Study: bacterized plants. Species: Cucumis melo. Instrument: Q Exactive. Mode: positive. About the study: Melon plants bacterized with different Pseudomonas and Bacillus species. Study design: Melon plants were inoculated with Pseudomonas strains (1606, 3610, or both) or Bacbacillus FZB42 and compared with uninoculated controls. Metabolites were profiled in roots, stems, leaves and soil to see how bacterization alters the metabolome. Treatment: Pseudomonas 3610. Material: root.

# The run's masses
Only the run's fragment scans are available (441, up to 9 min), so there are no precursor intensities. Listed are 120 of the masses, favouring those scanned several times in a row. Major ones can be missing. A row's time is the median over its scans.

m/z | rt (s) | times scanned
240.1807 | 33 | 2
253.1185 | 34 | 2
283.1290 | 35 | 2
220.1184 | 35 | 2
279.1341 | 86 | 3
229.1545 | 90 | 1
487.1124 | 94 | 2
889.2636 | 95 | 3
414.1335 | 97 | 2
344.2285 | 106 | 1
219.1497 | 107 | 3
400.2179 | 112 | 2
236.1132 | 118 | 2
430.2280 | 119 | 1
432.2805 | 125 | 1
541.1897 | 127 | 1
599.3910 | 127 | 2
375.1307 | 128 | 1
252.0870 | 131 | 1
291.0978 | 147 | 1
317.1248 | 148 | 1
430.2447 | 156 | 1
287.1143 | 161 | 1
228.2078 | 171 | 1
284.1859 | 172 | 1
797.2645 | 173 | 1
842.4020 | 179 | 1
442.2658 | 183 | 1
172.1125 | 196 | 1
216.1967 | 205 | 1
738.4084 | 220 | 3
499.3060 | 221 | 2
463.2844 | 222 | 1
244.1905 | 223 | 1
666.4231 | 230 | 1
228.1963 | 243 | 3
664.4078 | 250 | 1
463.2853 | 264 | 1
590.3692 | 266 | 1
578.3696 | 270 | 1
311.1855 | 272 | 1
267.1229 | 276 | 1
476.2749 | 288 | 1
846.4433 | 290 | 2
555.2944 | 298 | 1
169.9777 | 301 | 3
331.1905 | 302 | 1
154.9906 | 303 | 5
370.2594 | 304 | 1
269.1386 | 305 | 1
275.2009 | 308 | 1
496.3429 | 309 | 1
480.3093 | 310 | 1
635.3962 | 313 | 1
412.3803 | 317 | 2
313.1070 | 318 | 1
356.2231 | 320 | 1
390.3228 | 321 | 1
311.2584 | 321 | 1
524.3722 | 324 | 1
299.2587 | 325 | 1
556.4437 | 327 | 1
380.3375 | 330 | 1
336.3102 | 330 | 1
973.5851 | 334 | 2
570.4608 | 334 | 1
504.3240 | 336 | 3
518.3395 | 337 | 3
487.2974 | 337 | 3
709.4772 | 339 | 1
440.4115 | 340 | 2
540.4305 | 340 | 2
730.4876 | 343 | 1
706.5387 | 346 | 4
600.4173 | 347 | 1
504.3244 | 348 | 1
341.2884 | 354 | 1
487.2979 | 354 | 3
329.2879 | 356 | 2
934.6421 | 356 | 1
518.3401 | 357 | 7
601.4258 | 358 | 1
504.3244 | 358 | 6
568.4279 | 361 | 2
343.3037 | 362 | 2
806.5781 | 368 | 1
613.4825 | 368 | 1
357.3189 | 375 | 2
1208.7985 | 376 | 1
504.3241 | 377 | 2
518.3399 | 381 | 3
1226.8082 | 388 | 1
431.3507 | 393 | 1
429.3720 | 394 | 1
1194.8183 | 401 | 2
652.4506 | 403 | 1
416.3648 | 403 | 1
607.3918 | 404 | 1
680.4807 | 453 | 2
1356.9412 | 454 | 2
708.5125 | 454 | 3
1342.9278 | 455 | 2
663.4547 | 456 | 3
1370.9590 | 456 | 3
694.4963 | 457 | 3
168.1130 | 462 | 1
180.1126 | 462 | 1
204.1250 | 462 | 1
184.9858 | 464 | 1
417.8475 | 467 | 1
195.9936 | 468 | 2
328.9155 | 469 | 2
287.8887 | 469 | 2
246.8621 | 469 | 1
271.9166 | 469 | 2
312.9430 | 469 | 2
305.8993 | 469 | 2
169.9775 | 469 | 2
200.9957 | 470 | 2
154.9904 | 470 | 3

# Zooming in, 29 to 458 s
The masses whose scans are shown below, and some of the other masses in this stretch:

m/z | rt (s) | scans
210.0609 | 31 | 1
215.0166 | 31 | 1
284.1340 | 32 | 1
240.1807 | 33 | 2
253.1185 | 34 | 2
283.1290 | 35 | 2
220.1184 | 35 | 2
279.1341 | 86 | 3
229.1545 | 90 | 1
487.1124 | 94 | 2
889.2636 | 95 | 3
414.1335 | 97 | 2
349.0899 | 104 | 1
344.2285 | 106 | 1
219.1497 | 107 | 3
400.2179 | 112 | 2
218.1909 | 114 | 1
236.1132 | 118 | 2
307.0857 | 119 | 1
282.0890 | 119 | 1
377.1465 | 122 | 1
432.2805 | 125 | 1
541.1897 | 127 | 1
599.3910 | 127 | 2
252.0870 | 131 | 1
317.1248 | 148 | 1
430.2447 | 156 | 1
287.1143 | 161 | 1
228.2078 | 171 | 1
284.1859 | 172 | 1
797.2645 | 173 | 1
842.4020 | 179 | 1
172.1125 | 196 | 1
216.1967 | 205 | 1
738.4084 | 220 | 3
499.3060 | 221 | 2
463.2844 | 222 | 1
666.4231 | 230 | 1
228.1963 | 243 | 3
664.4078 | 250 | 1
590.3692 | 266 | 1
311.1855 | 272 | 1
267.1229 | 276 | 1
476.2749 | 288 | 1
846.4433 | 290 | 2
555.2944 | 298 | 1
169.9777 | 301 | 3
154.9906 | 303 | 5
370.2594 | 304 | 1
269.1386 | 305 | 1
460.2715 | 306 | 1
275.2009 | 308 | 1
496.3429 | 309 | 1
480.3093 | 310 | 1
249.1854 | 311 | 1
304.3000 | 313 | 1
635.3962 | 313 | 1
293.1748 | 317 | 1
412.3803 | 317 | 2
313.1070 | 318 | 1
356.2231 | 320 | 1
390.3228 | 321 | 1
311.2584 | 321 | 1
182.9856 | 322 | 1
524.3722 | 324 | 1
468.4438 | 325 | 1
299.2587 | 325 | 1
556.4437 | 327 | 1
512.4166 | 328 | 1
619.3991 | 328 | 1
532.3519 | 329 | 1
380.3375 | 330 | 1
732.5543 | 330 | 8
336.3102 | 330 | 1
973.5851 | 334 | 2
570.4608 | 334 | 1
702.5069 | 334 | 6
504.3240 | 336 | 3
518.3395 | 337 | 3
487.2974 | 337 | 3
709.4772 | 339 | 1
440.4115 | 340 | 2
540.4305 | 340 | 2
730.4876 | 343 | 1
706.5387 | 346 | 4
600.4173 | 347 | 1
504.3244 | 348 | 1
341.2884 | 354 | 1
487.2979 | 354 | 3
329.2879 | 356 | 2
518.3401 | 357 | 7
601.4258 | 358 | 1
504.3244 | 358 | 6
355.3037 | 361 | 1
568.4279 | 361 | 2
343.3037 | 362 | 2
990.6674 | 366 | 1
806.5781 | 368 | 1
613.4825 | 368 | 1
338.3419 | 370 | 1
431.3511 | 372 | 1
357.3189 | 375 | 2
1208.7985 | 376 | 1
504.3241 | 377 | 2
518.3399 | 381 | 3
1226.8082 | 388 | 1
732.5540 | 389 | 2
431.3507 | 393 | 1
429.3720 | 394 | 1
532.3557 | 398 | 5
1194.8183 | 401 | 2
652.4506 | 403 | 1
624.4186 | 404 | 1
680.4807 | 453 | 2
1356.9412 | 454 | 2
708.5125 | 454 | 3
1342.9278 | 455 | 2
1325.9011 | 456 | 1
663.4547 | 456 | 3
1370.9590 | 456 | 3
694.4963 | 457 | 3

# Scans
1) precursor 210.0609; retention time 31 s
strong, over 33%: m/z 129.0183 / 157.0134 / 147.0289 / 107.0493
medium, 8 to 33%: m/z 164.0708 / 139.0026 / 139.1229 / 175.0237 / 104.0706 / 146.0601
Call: [M+NH4]+ of C6H8O7, probably Citric acid, O=C(O)CC(O)(CC(=O)O)C(=O)O. Likely class: Carboxylic acids and derivatives.
Peak assignments: m/z 129.0183 C5H5O4+; m/z 147.0289 C5H7O5+ (loss of CH5NO2); m/z 157.0134 C6H5O5+ (loss of 2 H2O + NH3); m/z 175.0237 C6H7O6+ (loss of H2O + NH3)
Structure candidates for C6H8O7 [M+NH4]+, most likely first: 0.88 Citric acid, O=C(O)CC(O)(CC(=O)O)C(=O)O; 0.12 not listed

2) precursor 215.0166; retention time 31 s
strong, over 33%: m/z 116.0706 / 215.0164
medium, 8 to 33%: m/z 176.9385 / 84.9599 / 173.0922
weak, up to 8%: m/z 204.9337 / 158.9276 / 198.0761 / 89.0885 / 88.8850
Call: Appears at about the same time as scan 1, and together they fit one molecule, C6H8O7, as [M+NH4]+ there and [M+Na]+ here. From this scan alone: Reads as inorganic or metal-containing ion. This scan alone may not settle the call.

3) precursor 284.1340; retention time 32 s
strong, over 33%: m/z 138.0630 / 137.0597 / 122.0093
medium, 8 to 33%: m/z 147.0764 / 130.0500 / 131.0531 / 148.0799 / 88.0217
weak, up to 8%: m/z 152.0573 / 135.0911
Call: Ion formula probably C13H19N2O5+. What was isolated is the M+1 isotope of that ion.

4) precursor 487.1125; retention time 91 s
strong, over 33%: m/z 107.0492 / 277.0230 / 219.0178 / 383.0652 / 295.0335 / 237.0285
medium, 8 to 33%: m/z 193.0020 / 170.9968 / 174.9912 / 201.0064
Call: Small ions: 107.0492 C7H7O+. Formula candidates: C20H24ClN2O10+ 0.12; C18H23N4O10S+ 0.10.

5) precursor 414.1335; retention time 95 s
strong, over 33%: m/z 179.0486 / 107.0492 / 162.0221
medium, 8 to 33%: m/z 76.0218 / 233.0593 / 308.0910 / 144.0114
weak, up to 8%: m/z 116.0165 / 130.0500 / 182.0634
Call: [M+H]+ of C17H23N3O7S; a weak lead is S-(4-Hydroxybenzyl)glutathione, NC(CCC(=O)NC(CSCc1ccc(O)cc1)C(=O)NCC(=O)O)C(=O)O or something close to it. Likely class: Carboxylic acids and derivatives.
Peak assignments: m/z 76.0218 C2H6NS+; m/z 107.0492 C7H7O+; m/z 116.0165 C4H6NOS+; m/z 130.0500 C5H8NO3+; m/z 144.0114 C5H6NO2S+; m/z 162.0221 C5H8NO3S+; m/z 182.0634 C9H12NOS+; m/z 308.0910 C10H18N3O6S+
Structure candidates for C17H23N3O7S [M+H]+, most likely first: 0.17 S-(4-Hydroxybenzyl)glutathione, NC(CCC(=O)NC(CSCc1ccc(O)cc1)C(=O)NCC(=O)O)C(=O)O; 0.03 NC(CCC(=O)NC(CSCc1ccccc1O)C(=O)NCC(=O)O)C(=O)O; 0.80 not listed

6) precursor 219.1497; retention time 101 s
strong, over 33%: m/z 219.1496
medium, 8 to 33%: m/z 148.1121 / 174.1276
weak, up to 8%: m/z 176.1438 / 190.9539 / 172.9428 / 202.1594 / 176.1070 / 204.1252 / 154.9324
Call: Likely formula C13H18N2O ([M+H]+, ion C13H19N2O+).
Peak assignments: m/z 148.1121 C10H14N+ (loss of C3H5NO); m/z 174.1276 C12H16N+ (loss of CH3NO); m/z 176.1070 C11H14NO+ (loss of C2H5N); m/z 176.1438 C12H18N+ (loss of HNCO); m/z 219.1496 precursor

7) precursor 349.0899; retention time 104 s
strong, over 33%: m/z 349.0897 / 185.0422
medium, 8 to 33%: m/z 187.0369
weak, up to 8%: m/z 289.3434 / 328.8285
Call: [M+Na]+ of C15H18O8; a weak lead is Coumaroyl Hexoside, O=C(C=Cc1ccc(O)cc1)OC1OC(CO)C(O)C(O)C1O or something close to it.
Peak assignments: m/z 185.0422 C6H10NaO5+; m/z 187.0369 C9H8NaO3+; m/z 349.0897 precursor
Structure candidates for C15H18O8 [M+Na]+, most likely first: 0.11 Coumaroyl Hexoside, O=C(C=Cc1ccc(O)cc1)OC1OC(CO)C(O)C(O)C1O; 0.04 O=C(C=Cc1ccccc1O)OC1OC(CO)C(O)C(O)C1O; 0.85 not listed

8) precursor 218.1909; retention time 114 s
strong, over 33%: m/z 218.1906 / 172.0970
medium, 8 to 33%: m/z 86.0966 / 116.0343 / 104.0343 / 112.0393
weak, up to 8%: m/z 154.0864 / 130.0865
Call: Small ions: 86.0966 C5H12N+. Possible markers: 86.0966 (leucine or isoleucine immonium).

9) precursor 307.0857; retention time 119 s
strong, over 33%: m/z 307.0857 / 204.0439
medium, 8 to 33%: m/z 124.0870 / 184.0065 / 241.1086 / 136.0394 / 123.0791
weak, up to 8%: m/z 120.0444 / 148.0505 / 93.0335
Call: [M+H]+ of C13H14N4O3S, probably Cc1cc(C)nc(NS(=O)(=O)c2ccc(NC=O)cc2)n1. Likely class: Benzene and substituted derivatives.
Peak assignments: m/z 93.0335 C6H5O+; m/z 120.0444 C7H6NO+ (*c1ccc(NC=O)cc1); m/z 123.0791 C6H9N3+•; m/z 124.0870 C6H10N3+ (*Nc1nc(C)cc(C)n1); m/z 136.0394 C7H6NO2+; m/z 148.0505 C7H6N3O+; m/z 184.0065 C7H6NO3S+ (*S(=O)(=O)c1ccc(NC=O)cc1); m/z 204.0439 C6H10N3O3S+; m/z 241.1086 C13H13N4O+ (loss of H2O2S); m/z 307.0857 precursor
Structure candidates for C13H14N4O3S [M+H]+, most likely first: 0.73 Cc1cc(C)nc(NS(=O)(=O)c2ccc(NC=O)cc2)n1; 0.27 not listed

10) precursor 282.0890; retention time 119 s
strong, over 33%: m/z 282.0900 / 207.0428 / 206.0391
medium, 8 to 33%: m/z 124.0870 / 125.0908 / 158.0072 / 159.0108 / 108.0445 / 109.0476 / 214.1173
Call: Small ions: 124.0870 C6H10N3+, 108.0445 C6H6NO+.

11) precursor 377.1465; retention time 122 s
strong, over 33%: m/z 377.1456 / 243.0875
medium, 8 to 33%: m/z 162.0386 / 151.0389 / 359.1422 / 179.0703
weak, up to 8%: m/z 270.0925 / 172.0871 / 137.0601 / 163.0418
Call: [M+H]+ of C17H20N4O6; best candidate, uncertain: Riboflavin, Cc1cc2nc3c(=O)[nH]c(=O)nc-3n(CC(O)C(O)C(O)CO)c2cc1C. Likely class: Pteridines and derivatives.
Peak assignments: m/z 137.0601 C8H9O2+; m/z 151.0389 C8H7O3+; m/z 172.0871 C10H10N3+; m/z 179.0703 C10H11O3+; m/z 377.1456 precursor
Structure candidates for C17H20N4O6 [M+H]+, most likely first: 0.65 Riboflavin, Cc1cc2nc3c(=O)[nH]c(=O)nc-3n(CC(O)C(O)C(O)CO)c2cc1C; 0.09 Cc1cc2nc(-c3nnco3)c(=O)n(CC(O)C(O)C(O)CO)c2cc1C; 0.05 Cc1cc2nc3[nH]c(=O)n(CC(O)C(O)C(O)CO)c(=O)c3nc2cc1C; 0.03 Cc1cccc2c1nc1c(=O)n(C)c(=O)nc-1n2CC(O)C(O)C(O)CO; 0.18 not listed

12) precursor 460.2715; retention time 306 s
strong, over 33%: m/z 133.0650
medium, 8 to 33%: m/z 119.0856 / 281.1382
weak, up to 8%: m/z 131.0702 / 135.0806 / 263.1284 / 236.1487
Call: Ion formula probably C26H38NO6+.
Peak assignments: m/z 119.0856 C9H11+; m/z 131.0702 C6H11O3+; m/z 133.0650 C9H9O+; m/z 135.0806 C9H11O+; m/z 281.1382 C15H21O5+

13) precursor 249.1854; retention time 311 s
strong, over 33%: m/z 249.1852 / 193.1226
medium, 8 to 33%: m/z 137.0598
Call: [M+H]+ of C16H24O2, probably 3',5'-Bis(tert-butyl)-4'-hydroxyacetophenone, CC(=O)c1cc(C(C)(C)C)c(O)c(C(C)(C)C)c1.
Peak assignments: m/z 137.0598 C8H9O2+; m/z 193.1226 C12H17O2+ (*c1cc(C(C)=O)cc(C(C)(C)C)c1O); m/z 249.1852 precursor
Structure candidates for C16H24O2 [M+H]+, most likely first: 0.86 3',5'-Bis(tert-butyl)-4'-hydroxyacetophenone, CC(=O)c1cc(C(C)(C)C)c(O)c(C(C)(C)C)c1; 0.04 1-(3,5-dibutyl-4-hydroxyphenyl)ethanone, CCCCc1cc(C(C)=O)cc(CCCC)c1O; 0.10 not listed

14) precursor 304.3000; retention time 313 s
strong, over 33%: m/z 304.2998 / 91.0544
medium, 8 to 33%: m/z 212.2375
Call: [M]+ of C21H38N: Benzododecinium, CCCCCCCCCCCC[N+](C)(C)Cc1ccccc1, or an isomer much like it. Likely class: Benzene and substituted derivatives.
Peak assignments: m/z 91.0544 C7H7+; m/z 212.2375 C14H30N+ (loss of C7H8); m/z 304.2998 precursor

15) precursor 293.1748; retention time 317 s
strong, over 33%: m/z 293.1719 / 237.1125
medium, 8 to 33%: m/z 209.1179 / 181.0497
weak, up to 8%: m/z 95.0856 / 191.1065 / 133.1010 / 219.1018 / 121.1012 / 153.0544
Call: Losses from the precursor: C4H8 to 237.1125. Formula candidates: C17H25O4+ 0.86. Top candidate: [M+H]+ of C17H24O4. Assuming C17H25O4+: fragment formulas: 237.1125 C13H17O4+, 219.1018 C13H15O3+, 209.1179 C12H17O3+, 191.1065 C12H15O2+, 181.0497 C9H9O4+, 153.0544 C8H9O3+, 133.1010 C10H13+, 121.1012 C9H13+, 95.0856 C7H11+.

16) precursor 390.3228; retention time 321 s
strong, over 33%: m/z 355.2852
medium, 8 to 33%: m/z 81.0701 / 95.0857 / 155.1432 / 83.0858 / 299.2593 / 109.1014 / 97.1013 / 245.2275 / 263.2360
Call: Probably MG 18:1;O, C21H40O5, as [M+NH4]+.
Peak assignments: m/z 81.0701 C6H9+; m/z 83.0858 C6H11+; m/z 95.0857 C7H11+; m/z 97.1013 C7H13+; m/z 109.1014 C8H13+; m/z 155.1432 C10H19O+; m/z 245.2275 C18H29+; m/z 263.2360 C18H31O+; m/z 299.2593 C18H35O3+ (loss of C3H9NO2); m/z 355.2852 C21H39O4+ (loss of H2O + NH3)

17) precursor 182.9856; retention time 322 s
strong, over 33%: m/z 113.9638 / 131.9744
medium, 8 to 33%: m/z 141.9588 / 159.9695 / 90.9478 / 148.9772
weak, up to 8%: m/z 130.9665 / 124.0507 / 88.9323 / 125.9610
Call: Reads as inorganic or metal-containing ion.

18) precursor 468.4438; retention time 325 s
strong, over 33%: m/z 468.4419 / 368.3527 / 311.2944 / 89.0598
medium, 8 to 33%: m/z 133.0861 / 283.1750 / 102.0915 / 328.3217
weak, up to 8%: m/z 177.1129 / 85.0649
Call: [M+H]+ of C29H57NO3; a weak lead is CCCCCCCCCCCCCCCCCC(=O)OCCN1C(C)(C)CC(O)CC1(C)C or something close to it. Likely class: Fatty Acyls.
Peak assignments: m/z 85.0649 C5H9O+; m/z 102.0915 C5H12NO+; m/z 311.2944 C20H39O2+; m/z 328.3217 C20H42NO2+; m/z 368.3527 C23H46NO2+; m/z 468.4419 precursor
Structure candidates for C29H57NO3 [M+H]+, most likely first: 0.39 CCCCCCCCCCCCCCCCCC(=O)OCCN1C(C)(C)CC(O)CC1(C)C; 0.61 not listed

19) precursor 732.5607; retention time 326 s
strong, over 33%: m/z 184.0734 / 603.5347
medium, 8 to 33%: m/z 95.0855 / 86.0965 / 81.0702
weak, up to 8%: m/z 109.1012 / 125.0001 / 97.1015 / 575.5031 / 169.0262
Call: Small ions: 109.1012 C8H13+, 97.1015 C7H13+, 95.0855 C7H11+, 86.0965 C5H12N+, 81.0702 C6H9+.

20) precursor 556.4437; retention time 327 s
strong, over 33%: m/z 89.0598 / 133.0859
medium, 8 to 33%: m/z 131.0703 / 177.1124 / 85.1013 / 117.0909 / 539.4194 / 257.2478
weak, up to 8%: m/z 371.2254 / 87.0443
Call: [M+NH4]+ of C28H58O9; a weak lead is Octaethylene glycol monododecyl ether, CCCCCCCCCCCCOCCOCCOCCOCCOCCOCCOCCOCCO or something close to it. Likely class: Organooxygen compounds.
Peak assignments: m/z 85.1013 C6H13+; m/z 87.0443 C4H7O2+; m/z 89.0598 C4H9O2+; m/z 117.0909 C6H13O2+; m/z 131.0703 C6H11O3+; m/z 133.0859 C6H13O3+; m/z 177.1124 C8H17O4+; m/z 257.2478 C16H33O2+

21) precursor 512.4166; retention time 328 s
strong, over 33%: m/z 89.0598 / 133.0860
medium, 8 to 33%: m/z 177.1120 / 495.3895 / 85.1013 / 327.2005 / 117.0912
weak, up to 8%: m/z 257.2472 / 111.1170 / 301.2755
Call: [M+NH4]+ of C26H54O8; probably Dodecylheptaglycol, CCCCCCCCCCCCOCCOCCOCCOCCOCCOCCOCCO or a near isomer. Likely class: Organooxygen compounds.
Peak assignments: m/z 85.1013 C6H13+; m/z 89.0598 C4H9O2+; m/z 117.0912 C6H13O2+; m/z 133.0860 C6H13O3+; m/z 177.1120 C8H17O4+; m/z 257.2472 C16H33O2+; m/z 327.2005 C14H31O8+; m/z 495.3895 C26H55O8+ (loss of NH3)

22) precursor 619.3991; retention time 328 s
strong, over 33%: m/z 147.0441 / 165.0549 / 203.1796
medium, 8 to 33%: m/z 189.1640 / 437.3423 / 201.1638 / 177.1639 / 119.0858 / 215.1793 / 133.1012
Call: [M+H]+ of C39H54O6; a weak lead is 3-O-cis-Coumaroylmaslinic acid, CC1(C)CCC2(C(=O)O)CCC3(C)C(=CCC4C5(C)CC(O)C(OC(=O)C=Cc6ccc(O)cc6)C(C)(C)C5CCC43C)C2C1 or something close to it. Likely class: Prenol lipids.
Peak assignments: m/z 119.0858 C9H11+; m/z 133.1012 C10H13+; m/z 147.0441 C9H7O2+; m/z 165.0549 C9H9O3+; m/z 177.1639 C13H21+; m/z 189.1640 C14H21+; m/z 201.1638 C15H21+; m/z 203.1796 C15H23+; m/z 215.1793 C16H23+; m/z 437.3423 C30H45O2+
Structure candidates for C39H54O6 [M+H]+, most likely first: 0.17 3-O-cis-Coumaroylmaslinic acid, CC1(C)CCC2(C(=O)O)CCC3(C)C(=CCC4C5(C)CC(O)C(OC(=O)C=Cc6ccc(O)cc6)C(C)(C)C5CCC43C)C2C1; 0.09 CC1CCC2(C(=O)O)CCC3(C)C(=CCC4C5(C)CC(O)C(OC(=O)C=Cc6ccc(O)cc6)C(C)(C)C5CCC43C)C2C1C; 0.74 not listed

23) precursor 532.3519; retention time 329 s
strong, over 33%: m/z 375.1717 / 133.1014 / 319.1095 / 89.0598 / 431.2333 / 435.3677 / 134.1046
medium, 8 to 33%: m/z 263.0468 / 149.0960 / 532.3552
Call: Ion formula C24H54NO9S+; adduct and structure open. Likely class: Organic sulfuric acids and derivatives. This scan alone may not settle the call.
Peak assignments: m/z 89.0598 C4H9O2+; m/z 133.1014 C10H13+; m/z 149.0960 C10H13O+; m/z 431.2333 C18H39O9S+; m/z 435.3677 C24H51O6+ (loss of H3NO3S); m/z 532.3552 precursor

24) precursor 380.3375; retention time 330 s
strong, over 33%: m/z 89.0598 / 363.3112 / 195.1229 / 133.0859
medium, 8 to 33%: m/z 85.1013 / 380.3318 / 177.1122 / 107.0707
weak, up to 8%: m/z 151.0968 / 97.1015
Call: [M+NH4]+ of C20H42O5; probably 3,6,9,12-Tetraoxatetracosan-1-ol, CCCCCCCCCCCCOCCOCCOCCOCCO or a near isomer. Likely class: Organooxygen compounds.
Peak assignments: m/z 85.1013 C6H13+; m/z 107.0707 C4H11O3+; m/z 151.0968 C6H15O4+; m/z 195.1229 C8H19O5+; m/z 363.3112 C20H43O5+ (loss of NH3)

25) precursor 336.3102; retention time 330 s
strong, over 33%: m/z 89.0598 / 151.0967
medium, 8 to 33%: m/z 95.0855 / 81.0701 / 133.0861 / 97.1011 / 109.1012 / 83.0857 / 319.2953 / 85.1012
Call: [M+NH4]+ of C18H38O4; probably Triethylene Glycol Monododecyl Ether, CCCCCCCCCCCCOCCOCCOCCO or a near isomer. Likely class: Organooxygen compounds.
Peak assignments: m/z 81.0701 C6H9+; m/z 83.0857 C6H11+; m/z 85.1012 C6H13+; m/z 95.0855 C7H11+; m/z 97.1011 C7H13+; m/z 109.1012 C8H13+; m/z 151.0967 C6H15O4+

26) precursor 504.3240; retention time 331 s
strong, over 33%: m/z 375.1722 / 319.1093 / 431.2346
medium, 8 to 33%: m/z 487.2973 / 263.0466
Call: [M+NH4]+ of C29H43O4P; best candidate, uncertain: CC(C)(C)c1cc2c(c(C(C)(C)C)c1)OP(=O)(O)Oc1c(cc(C(C)(C)C)cc1C(C)(C)C)C2.
Peak assignments: m/z 263.0466 C13H12O4P+; m/z 319.1093 C17H20O4P+; m/z 375.1722 C21H28O4P+; m/z 431.2346 C25H36O4P+ (loss of C4H11N); m/z 487.2973 C29H44O4P+ (loss of NH3)
Structure candidates for C29H43O4P [M+NH4]+, most likely first: 0.63 CC(C)(C)c1cc2c(c(C(C)(C)C)c1)OP(=O)(O)Oc1c(cc(C(C)(C)C)cc1C(C)(C)C)C2; 0.37 not listed

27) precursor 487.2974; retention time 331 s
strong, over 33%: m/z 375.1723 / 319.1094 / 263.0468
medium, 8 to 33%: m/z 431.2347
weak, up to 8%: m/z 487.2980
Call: Appears at about the same time as scan 26, and together they fit one molecule, C29H43O4P, as [M+NH4]+ there and [M+H]+ here. [M+H]+ of C29H43O4P; best candidate, uncertain: CC(C)(C)c1cc2c(c(C(C)(C)C)c1)OP(=O)(O)Oc1c(cc(C(C)(C)C)cc1C(C)(C)C)C2. Likely class: Organic phosphoric acids and derivatives.
Peak assignments: m/z 263.0468 C13H12O4P+; m/z 319.1094 C17H20O4P+; m/z 375.1723 C21H28O4P+; m/z 431.2347 C25H36O4P+ (loss of C4H8); m/z 487.2980 precursor
Structure candidates for C29H43O4P [M+H]+, most likely first: 0.54 CC(C)(C)c1cc2c(c(C(C)(C)C)c1)OP(=O)(O)Oc1c(cc(C(C)(C)C)cc1C(C)(C)C)C2; 0.04 CC(C)(C)c1ccc2c(C(C)(C)C)c1Cc1c(C(C)(C)C)ccc(c1C(C)(C)C)OP(=O)(O)O2; 0.04 COP1(=O)Oc2c(cc(C(C)(C)C)cc2C(C)(C)C)-c2cc(C(C)(C)C)cc(C(C)(C)C)c2O1; 0.04 CC(C)(C)c1cc2c(c(C(C)(C)C)c1)Cc1c(cc(C(C)(C)C)cc1C(C)(C)C)OP(=O)(O)O2; 0.34 not listed

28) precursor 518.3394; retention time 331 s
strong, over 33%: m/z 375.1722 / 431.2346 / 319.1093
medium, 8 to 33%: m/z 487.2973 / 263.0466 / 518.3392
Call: Losses from the precursor: CH5N to 487.2973. Formula candidates: C30H49NO4P+ 0.27.

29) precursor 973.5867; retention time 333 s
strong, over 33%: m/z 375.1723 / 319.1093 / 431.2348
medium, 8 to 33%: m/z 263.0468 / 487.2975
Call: Elutes with scan 26, and the two masses fit one molecule, C29H43O4P, as [M+NH4]+ there and [2M+H]+ here. That would make the ion C58H87O8P2+.
Peak assignments: m/z 263.0468 C13H12O4P+; m/z 319.1093 C17H20O4P+; m/z 375.1723 C21H28O4P+; m/z 431.2348 C25H36O4P+

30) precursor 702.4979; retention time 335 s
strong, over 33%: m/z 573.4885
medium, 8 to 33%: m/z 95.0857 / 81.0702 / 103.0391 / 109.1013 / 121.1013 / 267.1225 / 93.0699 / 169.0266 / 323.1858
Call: Small ions: 121.1013 C9H13+, 109.1013 C8H13+, 103.0391 C4H7O3+, 95.0857 C7H11+, 93.0699 C7H9+, 81.0702 C6H9+. Formula candidates: C41H68NO8+ 0.16.

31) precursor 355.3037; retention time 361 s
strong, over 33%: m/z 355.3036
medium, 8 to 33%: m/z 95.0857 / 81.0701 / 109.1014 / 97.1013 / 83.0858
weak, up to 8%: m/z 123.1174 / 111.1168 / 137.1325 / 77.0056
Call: Small ions: 137.1325 C10H17+, 123.1174 C9H15+, 111.1168 C8H15+, 109.1014 C8H13+, 97.1013 C7H13+, 95.0857 C7H11+, 83.0858 C6H11+, 81.0701 C6H9+. Formula candidates: C22H43OS+ 0.10.

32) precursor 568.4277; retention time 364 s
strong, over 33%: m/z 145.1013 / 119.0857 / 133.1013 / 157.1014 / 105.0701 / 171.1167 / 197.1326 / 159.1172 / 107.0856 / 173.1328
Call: Small ions: 173.1328 C13H17+, 171.1167 C13H15+, 159.1172 C12H15+, 157.1014 C12H13+, 145.1013 C11H13+, 133.1013 C10H13+, 119.0857 C9H11+, 107.0856 C8H11+, 105.0701 C8H9+. Formula candidates: C38H54N3O+ 0.11.

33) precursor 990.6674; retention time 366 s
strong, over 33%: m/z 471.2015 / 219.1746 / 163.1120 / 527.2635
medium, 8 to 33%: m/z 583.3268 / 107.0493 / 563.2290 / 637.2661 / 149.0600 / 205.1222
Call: Small ions: 163.1120 C11H15O+, 107.0493 C7H7O+.

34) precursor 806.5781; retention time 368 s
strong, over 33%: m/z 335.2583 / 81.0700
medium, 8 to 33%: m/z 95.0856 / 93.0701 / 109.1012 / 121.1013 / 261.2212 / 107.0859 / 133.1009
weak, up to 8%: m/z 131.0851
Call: Small ions: 133.1009 C10H13+, 131.0851 C10H11+, 121.1013 C9H13+, 109.1012 C8H13+, 107.0859 C8H11+, 95.0856 C7H11+, 93.0701 C7H9+, 81.0700 C6H9+.

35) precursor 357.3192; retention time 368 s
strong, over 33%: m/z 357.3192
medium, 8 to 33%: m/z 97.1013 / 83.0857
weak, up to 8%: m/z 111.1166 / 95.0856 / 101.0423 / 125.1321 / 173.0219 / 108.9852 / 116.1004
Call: Small ions: 125.1321 C9H17+, 111.1166 C8H15+, 97.1013 C7H13+, 95.0856 C7H11+, 83.0857 C6H11+. Formula candidates: C22H45OS+ 0.16.

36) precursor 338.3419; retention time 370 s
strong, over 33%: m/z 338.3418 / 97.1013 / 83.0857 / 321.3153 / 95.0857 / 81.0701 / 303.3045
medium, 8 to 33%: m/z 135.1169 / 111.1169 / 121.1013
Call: Likely formula C22H43NO ([M+H]+, ion C22H44NO+). Likely class: Fatty Acyls.
Peak assignments: m/z 81.0701 C6H9+; m/z 83.0857 C6H11+; m/z 95.0857 C7H11+; m/z 97.1013 C7H13+; m/z 111.1169 C8H15+; m/z 121.1013 C9H13+; m/z 135.1169 C10H15+; m/z 303.3045 C22H39+ (loss of H2O + NH3); m/z 321.3153 C22H41O+ (loss of NH3); m/z 338.3418 precursor

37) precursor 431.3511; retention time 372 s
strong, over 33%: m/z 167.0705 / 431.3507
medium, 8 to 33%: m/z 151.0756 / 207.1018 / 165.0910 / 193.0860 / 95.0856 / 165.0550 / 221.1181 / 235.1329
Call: Likely formula C28H46O3 ([M+H]+, ion C28H47O3+).
Peak assignments: m/z 95.0856 C7H11+; m/z 151.0756 C9H11O2+; m/z 165.0550 C9H9O3+; m/z 165.0910 C10H13O2+; m/z 167.0705 C9H11O3+; m/z 193.0860 C11H13O3+; m/z 207.1018 C12H15O3+; m/z 221.1181 C13H17O3+; m/z 235.1329 C14H19O3+; m/z 431.3507 precursor
Structure candidates for C28H46O3 [M+H]+, most likely first: 0.25 CC(=CCC1=C(O)C(C)=C(C)C(=O)C1=O)CCCC(C)CCCC(C)CCCC(C)C; 0.19 CC1=C(C)C2=C(CCC(C)(CCCC(C)CCCC(C)CCCC(C)C)O2)C(=O)C1=O; 0.03 2-hexadecyl-2,7,8-trimethyl-3,4-dihydrochromene-5,6-dione, CCCCCCCCCCCCCCCCC1(C)CCC2=C(O1)C(C)=C(C)C(=O)C2=O; 0.53 not listed

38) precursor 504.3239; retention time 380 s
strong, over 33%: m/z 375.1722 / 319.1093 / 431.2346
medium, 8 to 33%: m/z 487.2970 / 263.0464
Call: [M+NH4]+ of C29H43O4P; best candidate, uncertain: CC(C)(C)c1cc2c(c(C(C)(C)C)c1)OP(=O)(O)Oc1c(cc(C(C)(C)C)cc1C(C)(C)C)C2.
Peak assignments: m/z 263.0464 C13H12O4P+; m/z 319.1093 C17H20O4P+; m/z 375.1722 C21H28O4P+; m/z 431.2346 C25H36O4P+ (loss of C4H11N); m/z 487.2970 C29H44O4P+ (loss of NH3)
Structure candidates for C29H43O4P [M+NH4]+, most likely first: 0.63 CC(C)(C)c1cc2c(c(C(C)(C)C)c1)OP(=O)(O)Oc1c(cc(C(C)(C)C)cc1C(C)(C)C)C2; 0.37 not listed

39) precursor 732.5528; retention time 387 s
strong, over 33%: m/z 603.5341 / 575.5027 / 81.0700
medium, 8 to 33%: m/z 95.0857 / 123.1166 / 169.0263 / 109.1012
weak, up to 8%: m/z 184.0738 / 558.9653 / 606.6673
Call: Likely formula C40H75O8P ([M+NH4]+, ion C40H79NO8P+).
Peak assignments: m/z 81.0700 C6H9+; m/z 95.0857 C7H11+; m/z 109.1012 C8H13+; m/z 123.1166 C9H15+; m/z 169.0263 C4H10O5P+; m/z 184.0738 C5H15NO4P+; m/z 575.5027 C37H67O4+; m/z 603.5341 C39H71O4+

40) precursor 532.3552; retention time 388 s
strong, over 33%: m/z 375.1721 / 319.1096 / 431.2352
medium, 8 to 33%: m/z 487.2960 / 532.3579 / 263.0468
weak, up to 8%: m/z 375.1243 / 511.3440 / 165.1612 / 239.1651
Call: Losses from the precursor: C2H7N to 487.2960. Formula candidates: C31H51NO4P+ 0.88. Top candidate: [M+H]+ of C31H50NO4P. Assuming C31H51NO4P+: peaks explained: 487.2960 C29H44O4P+, 431.2352 C25H36O4P+, 375.1721 C21H28O4P+, 319.1096 C17H20O4P+, 263.0468 C13H12O4P+.

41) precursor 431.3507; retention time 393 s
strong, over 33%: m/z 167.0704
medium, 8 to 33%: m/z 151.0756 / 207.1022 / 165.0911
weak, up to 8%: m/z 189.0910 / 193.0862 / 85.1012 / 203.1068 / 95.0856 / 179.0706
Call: Likely formula C28H46O3 ([M+H]+, ion C28H47O3+).
Peak assignments: m/z 85.1012 C6H13+; m/z 95.0856 C7H11+; m/z 151.0756 C9H11O2+; m/z 165.0911 C10H13O2+; m/z 167.0704 C9H11O3+; m/z 189.0910 C12H13O2+; m/z 193.0862 C11H13O3+; m/z 203.1068 C13H15O2+; m/z 207.1022 C12H15O3+
Structure candidates for C28H46O3 [M+H]+, most likely first: 0.25 CC(=CCC1=C(O)C(C)=C(C)C(=O)C1=O)CCCC(C)CCCC(C)CCCC(C)C; 0.19 CC1=C(C)C2=C(CCC(C)(CCCC(C)CCCC(C)CCCC(C)C)O2)C(=O)C1=O; 0.03 2-hexadecyl-2,7,8-trimethyl-3,4-dihydrochromene-5,6-dione, CCCCCCCCCCCCCCCCC1(C)CCC2=C(O1)C(C)=C(C)C(=O)C2=O; 0.53 not listed

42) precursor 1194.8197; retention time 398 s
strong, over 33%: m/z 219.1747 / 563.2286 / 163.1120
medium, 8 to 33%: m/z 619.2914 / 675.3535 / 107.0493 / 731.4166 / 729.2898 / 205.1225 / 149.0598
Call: [M+NH4]+ of C73H108O12, probably Antioxidant 1010, CC(C)(C)c1cc(CCC(=O)OCC(COC(=O)CCc2cc(C(C)(C)C)c(O)c(C(C)(C)C)c2)(COC(=O)CCc2cc(C(C)(C)C)c(O)c(C(C)(C)C)c2)COC(=O)CCc2cc(C(C)(C)C)c(O)c(C(C)(C)C)c2)cc(C(C)(C)C)c1O.
Peak assignments: m/z 107.0493 C7H7O+ hydroxybenzyl; m/z 149.0598 C9H9O2+; m/z 163.1120 C11H15O+; m/z 205.1225 C13H17O2+; m/z 219.1747 C15H23O+ (*Cc1cc(C(C)(C)C)c(O)c(C(C)(C)C)c1); m/z 675.3535 C40H51O9+; m/z 729.2898 C41H45O12+; m/z 731.4166 C44H59O9+
Structure candidates for C73H108O12 [M+NH4]+, most likely first: 0.85 Antioxidant 1010, CC(C)(C)c1cc(CCC(=O)OCC(COC(=O)CCc2cc(C(C)(C)C)c(O)c(C(C)(C)C)c2)(COC(=O)CCc2cc(C(C)(C)C)c(O)c(C(C)(C)C)c2)COC(=O)CCc2cc(C(C)(C)C)c(O)c(C(C)(C)C)c2)cc(C(C)(C)C)c1O; 0.15 not listed

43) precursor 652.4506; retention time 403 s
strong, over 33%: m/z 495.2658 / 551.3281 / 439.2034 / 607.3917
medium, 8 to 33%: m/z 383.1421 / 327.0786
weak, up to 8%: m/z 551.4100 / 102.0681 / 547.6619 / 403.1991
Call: Losses from the precursor: C2H7N to 607.3917. Formula candidates: C40H63NO4P+ 0.11.

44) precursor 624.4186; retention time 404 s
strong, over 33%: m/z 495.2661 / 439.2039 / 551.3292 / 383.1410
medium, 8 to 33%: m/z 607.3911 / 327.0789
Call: Ion formula probably C38H59NO4P+.
Peak assignments: m/z 327.0789 C18H16O4P+; m/z 383.1410 C22H24O4P+; m/z 439.2039 C26H32O4P+; m/z 495.2661 C30H40O4P+; m/z 551.3292 C34H48O4P+ (loss of C4H11N); m/z 607.3911 C38H56O4P+ (loss of NH3)
Structure candidates for C38H55O4P [M+NH4]+, most likely first: 0.17 CC(C)(C)c1ccc(OP(=O)(Oc2ccc(C(C)(C)C)cc2C(C)(C)C)Oc2ccc(C(C)(C)C)cc2C(C)(C)C)cc1 (in silico); 0.83 not listed

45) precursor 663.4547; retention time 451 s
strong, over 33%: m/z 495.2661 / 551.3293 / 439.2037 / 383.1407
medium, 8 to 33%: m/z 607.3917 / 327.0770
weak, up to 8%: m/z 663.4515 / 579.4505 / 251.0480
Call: Putatively Tris(2,4-di-tert-butylphenyl)phosphate (C42H63O4P, [M+H]+): CC(C)(C)c1ccc(OP(=O)(Oc2ccc(C(C)(C)C)cc2C(C)(C)C)Oc2ccc(C(C)(C)C)cc2C(C)(C)C)c(C(C)(C)C)c1.
Peak assignments: m/z 383.1407 C22H24O4P+; m/z 439.2037 C26H32O4P+; m/z 495.2661 C30H40O4P+; m/z 551.3293 C34H48O4P+; m/z 607.3917 C38H56O4P+ (loss of C4H8); m/z 663.4515 precursor

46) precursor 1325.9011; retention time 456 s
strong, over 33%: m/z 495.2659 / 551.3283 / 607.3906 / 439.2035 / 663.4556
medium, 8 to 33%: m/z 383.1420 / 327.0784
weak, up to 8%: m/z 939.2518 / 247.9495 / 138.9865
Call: Appears at about the same time as scan 45, and the two masses fit one molecule, C42H63O4P, as [M+H]+ there and [2M+H]+ here. [2M+H]+ of C42H63O4P; best candidate, uncertain: Tris(2,4-di-tert-butylphenyl)phosphate, CC(C)(C)c1ccc(OP(=O)(Oc2ccc(C(C)(C)C)cc2C(C)(C)C)Oc2ccc(C(C)(C)C)cc2C(C)(C)C)c(C(C)(C)C)c1. Another ion of the same compound would help confirm this.
Peak assignments: m/z 327.0784 C18H16O4P+; m/z 439.2035 C26H32O4P+

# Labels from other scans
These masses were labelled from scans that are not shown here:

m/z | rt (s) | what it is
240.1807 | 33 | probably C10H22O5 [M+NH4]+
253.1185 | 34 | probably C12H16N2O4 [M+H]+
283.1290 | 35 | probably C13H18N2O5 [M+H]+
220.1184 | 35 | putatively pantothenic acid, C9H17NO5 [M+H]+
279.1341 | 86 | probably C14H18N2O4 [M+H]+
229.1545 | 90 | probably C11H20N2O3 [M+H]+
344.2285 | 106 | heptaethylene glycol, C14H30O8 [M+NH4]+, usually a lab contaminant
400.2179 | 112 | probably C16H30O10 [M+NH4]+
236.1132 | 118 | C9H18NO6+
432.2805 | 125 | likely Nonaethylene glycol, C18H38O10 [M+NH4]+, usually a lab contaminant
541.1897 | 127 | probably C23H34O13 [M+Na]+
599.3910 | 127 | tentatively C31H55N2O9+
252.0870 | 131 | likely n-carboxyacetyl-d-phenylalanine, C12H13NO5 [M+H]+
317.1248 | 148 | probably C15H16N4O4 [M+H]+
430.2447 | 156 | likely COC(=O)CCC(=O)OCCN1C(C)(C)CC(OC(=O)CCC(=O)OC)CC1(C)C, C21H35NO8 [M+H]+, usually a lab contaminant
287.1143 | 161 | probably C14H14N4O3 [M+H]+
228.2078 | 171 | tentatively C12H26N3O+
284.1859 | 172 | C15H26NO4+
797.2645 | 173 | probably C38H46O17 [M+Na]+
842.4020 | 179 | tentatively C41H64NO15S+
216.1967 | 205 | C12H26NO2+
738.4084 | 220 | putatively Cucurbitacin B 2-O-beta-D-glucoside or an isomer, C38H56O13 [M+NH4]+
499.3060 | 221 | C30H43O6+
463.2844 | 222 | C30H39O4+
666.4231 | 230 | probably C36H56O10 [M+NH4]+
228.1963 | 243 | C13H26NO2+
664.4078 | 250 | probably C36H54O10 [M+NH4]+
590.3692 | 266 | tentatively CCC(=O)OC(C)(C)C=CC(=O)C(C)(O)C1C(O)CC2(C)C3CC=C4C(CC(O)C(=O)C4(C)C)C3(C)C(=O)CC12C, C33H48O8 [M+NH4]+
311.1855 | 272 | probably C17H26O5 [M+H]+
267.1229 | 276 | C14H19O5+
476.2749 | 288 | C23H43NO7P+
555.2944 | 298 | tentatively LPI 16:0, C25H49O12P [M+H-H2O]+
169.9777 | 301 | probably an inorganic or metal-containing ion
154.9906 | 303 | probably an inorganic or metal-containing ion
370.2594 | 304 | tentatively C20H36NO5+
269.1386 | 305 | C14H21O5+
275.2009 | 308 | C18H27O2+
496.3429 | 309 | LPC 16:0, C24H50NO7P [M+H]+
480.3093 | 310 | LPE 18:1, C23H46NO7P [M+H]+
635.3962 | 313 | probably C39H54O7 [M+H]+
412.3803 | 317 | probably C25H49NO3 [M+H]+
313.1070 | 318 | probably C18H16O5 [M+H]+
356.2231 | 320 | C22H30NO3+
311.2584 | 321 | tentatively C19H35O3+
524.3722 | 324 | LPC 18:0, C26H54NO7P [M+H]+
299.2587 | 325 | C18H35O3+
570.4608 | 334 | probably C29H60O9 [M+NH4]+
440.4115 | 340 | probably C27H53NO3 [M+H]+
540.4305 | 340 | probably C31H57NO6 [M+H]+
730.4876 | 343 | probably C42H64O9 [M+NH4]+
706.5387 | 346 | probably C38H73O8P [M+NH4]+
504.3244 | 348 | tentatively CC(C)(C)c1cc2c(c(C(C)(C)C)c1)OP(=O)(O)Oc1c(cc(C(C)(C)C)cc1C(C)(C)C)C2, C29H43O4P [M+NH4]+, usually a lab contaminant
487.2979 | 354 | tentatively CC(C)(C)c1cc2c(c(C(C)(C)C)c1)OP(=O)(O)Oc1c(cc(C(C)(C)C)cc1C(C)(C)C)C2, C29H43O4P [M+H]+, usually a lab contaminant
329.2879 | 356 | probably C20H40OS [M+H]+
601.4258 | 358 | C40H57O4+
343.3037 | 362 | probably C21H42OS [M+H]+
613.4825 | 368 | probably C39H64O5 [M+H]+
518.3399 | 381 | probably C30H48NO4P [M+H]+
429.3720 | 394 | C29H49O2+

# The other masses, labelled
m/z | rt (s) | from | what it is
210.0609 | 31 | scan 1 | likely Citric acid, C6H8O7 [M+NH4]+
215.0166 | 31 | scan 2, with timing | probably [M+Na]+ of the molecule that gives 210.0609 (likely Citric acid)
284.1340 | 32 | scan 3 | perhaps an isotope peak of C13H19N2O5+
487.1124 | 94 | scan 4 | not assigned
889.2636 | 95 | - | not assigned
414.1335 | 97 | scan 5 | tentatively S-(4-Hydroxybenzyl)glutathione or an isomer, C17H23N3O7S [M+H]+
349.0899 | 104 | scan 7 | tentatively Coumaroyl Hexoside or an isomer, C15H18O8 [M+Na]+
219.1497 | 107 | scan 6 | probably C13H18N2O [M+H]+
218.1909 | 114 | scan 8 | not assigned
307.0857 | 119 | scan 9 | likely Cc1cc(C)nc(NS(=O)(=O)c2ccc(NC=O)cc2)n1, C13H14N4O3S [M+H]+
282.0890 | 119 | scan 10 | not assigned
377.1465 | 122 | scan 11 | tentatively Riboflavin, C17H20N4O6 [M+H]+
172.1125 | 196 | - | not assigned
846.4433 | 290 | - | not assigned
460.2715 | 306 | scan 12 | tentatively C26H38NO6+
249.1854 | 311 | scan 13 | likely 3',5'-Bis(tert-butyl)-4'-hydroxyacetophenone, C16H24O2 [M+H]+, usually a lab contaminant
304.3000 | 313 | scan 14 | Benzododecinium or an isomer, C21H38N [M]+, usually a lab contaminant
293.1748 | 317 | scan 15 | not assigned
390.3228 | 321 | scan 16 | likely MG 18:1;O, C21H40O5 [M+NH4]+
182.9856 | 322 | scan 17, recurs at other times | probably an inorganic or metal-containing ion (perhaps background, or a peak's tail)
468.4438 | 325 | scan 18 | tentatively CCCCCCCCCCCCCCCCCC(=O)OCCN1C(C)(C)CC(O)CC1(C)C or an isomer, C29H57NO3 [M+H]+, usually a lab contaminant
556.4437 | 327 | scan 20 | tentatively Octaethylene glycol monododecyl ether or an isomer, C28H58O9 [M+NH4]+, usually a lab contaminant
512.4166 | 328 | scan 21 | likely Dodecylheptaglycol or an isomer, C26H54O8 [M+NH4]+, usually a lab contaminant
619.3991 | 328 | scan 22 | tentatively 3-O-cis-Coumaroylmaslinic acid or an isomer, C39H54O6 [M+H]+
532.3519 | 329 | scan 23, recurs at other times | probably C24H54NO9S+ (perhaps background, or a peak's tail)
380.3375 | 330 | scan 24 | likely 3,6,9,12-Tetraoxatetracosan-1-ol or an isomer, C20H42O5 [M+NH4]+, usually a lab contaminant
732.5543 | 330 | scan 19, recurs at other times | not assigned (perhaps background, or a peak's tail)
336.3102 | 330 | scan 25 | likely Triethylene Glycol Monododecyl Ether or an isomer, C18H38O4 [M+NH4]+, usually a lab contaminant
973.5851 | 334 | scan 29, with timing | probably [2M+H]+ of the molecule that gives 487.2974 (C29H43O4P), usually a lab contaminant
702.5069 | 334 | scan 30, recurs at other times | not assigned (perhaps background, or a peak's tail)
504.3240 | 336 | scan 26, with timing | probably [M+NH4]+ of the molecule that gives 487.2974 (C29H43O4P), usually a lab contaminant
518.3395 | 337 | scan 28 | not assigned
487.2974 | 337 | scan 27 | tentatively CC(C)(C)c1cc2c(c(C(C)(C)C)c1)OP(=O)(O)Oc1c(cc(C(C)(C)C)cc1C(C)(C)C)C2, C29H43O4P [M+H]+, usually a lab contaminant
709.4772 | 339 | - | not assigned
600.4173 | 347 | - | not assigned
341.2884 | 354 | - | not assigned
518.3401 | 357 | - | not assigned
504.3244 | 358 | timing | probably [M+NH4]+ of the molecule that gives 487.2979 (C29H43O4P), usually a lab contaminant
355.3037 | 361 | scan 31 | not assigned
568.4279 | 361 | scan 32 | not assigned
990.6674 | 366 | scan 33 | not assigned
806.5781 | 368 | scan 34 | not assigned
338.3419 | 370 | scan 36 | probably C22H43NO [M+H]+
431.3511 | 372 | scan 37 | probably C28H46O3 [M+H]+
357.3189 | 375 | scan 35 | not assigned
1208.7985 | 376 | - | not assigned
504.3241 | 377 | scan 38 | tentatively CC(C)(C)c1cc2c(c(C(C)(C)C)c1)OP(=O)(O)Oc1c(cc(C(C)(C)C)cc1C(C)(C)C)C2, C29H43O4P [M+NH4]+, usually a lab contaminant
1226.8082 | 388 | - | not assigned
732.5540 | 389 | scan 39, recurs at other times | probably C40H75O8P [M+NH4]+ (perhaps background, or a peak's tail)
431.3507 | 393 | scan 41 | probably C28H46O3 [M+H]+
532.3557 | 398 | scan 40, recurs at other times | not assigned (perhaps background, or a peak's tail)
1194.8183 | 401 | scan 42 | likely Antioxidant 1010, C73H108O12 [M+NH4]+, usually a lab contaminant
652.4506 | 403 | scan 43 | not assigned
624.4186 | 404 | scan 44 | tentatively C38H59NO4P+
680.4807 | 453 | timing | probably [M+NH4]+ of the molecule that gives 663.4547 (putatively Tris(2,4-di-tert-butylphenyl)phosphate), usually a lab contaminant
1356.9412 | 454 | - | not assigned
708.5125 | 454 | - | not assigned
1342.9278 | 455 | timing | probably [2M+NH4]+ of the molecule that gives 663.4547 (putatively Tris(2,4-di-tert-butylphenyl)phosphate), usually a lab contaminant
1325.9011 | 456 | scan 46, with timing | probably [2M+H]+ of the molecule that gives 663.4547 (putatively Tris(2,4-di-tert-butylphenyl)phosphate), usually a lab contaminant
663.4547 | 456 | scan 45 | putatively Tris(2,4-di-tert-butylphenyl)phosphate, C42H63O4P [M+H]+, usually a lab contaminant
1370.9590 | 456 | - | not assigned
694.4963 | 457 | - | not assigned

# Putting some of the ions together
- At 31 s, 2 masses probably come from one molecule, likely Citric acid (C6H8O7): 210.0609 [M+NH4]+ and 215.0166 [M+Na]+.
- At 337 s, 3 masses probably come from one molecule, tentatively CC(C)(C)c1cc2c(c(C(C)(C)C)c1)OP(=O)(O)Oc1c(cc(C(C)(C)C)cc1C(C)(C)C)C2 (C29H43O4P), usually a lab contaminant: 487.2974 [M+H]+, 504.3240 [M+NH4]+ and 973.5851 [2M+H]+.
- At 354 s, 2 masses probably come from one molecule, tentatively CC(C)(C)c1cc2c(c(C(C)(C)C)c1)OP(=O)(O)Oc1c(cc(C(C)(C)C)cc1C(C)(C)C)C2 (C29H43O4P), usually a lab contaminant: 487.2979 [M+H]+ and 504.3244 [M+NH4]+.
- At 456 s, 4 masses probably come from one molecule, putatively Tris(2,4-di-tert-butylphenyl)phosphate (C42H63O4P), usually a lab contaminant: 663.4547 [M+H]+, 680.4807 [M+NH4]+, 1325.9011 [2M+H]+ and 1342.9278 [2M+NH4]+.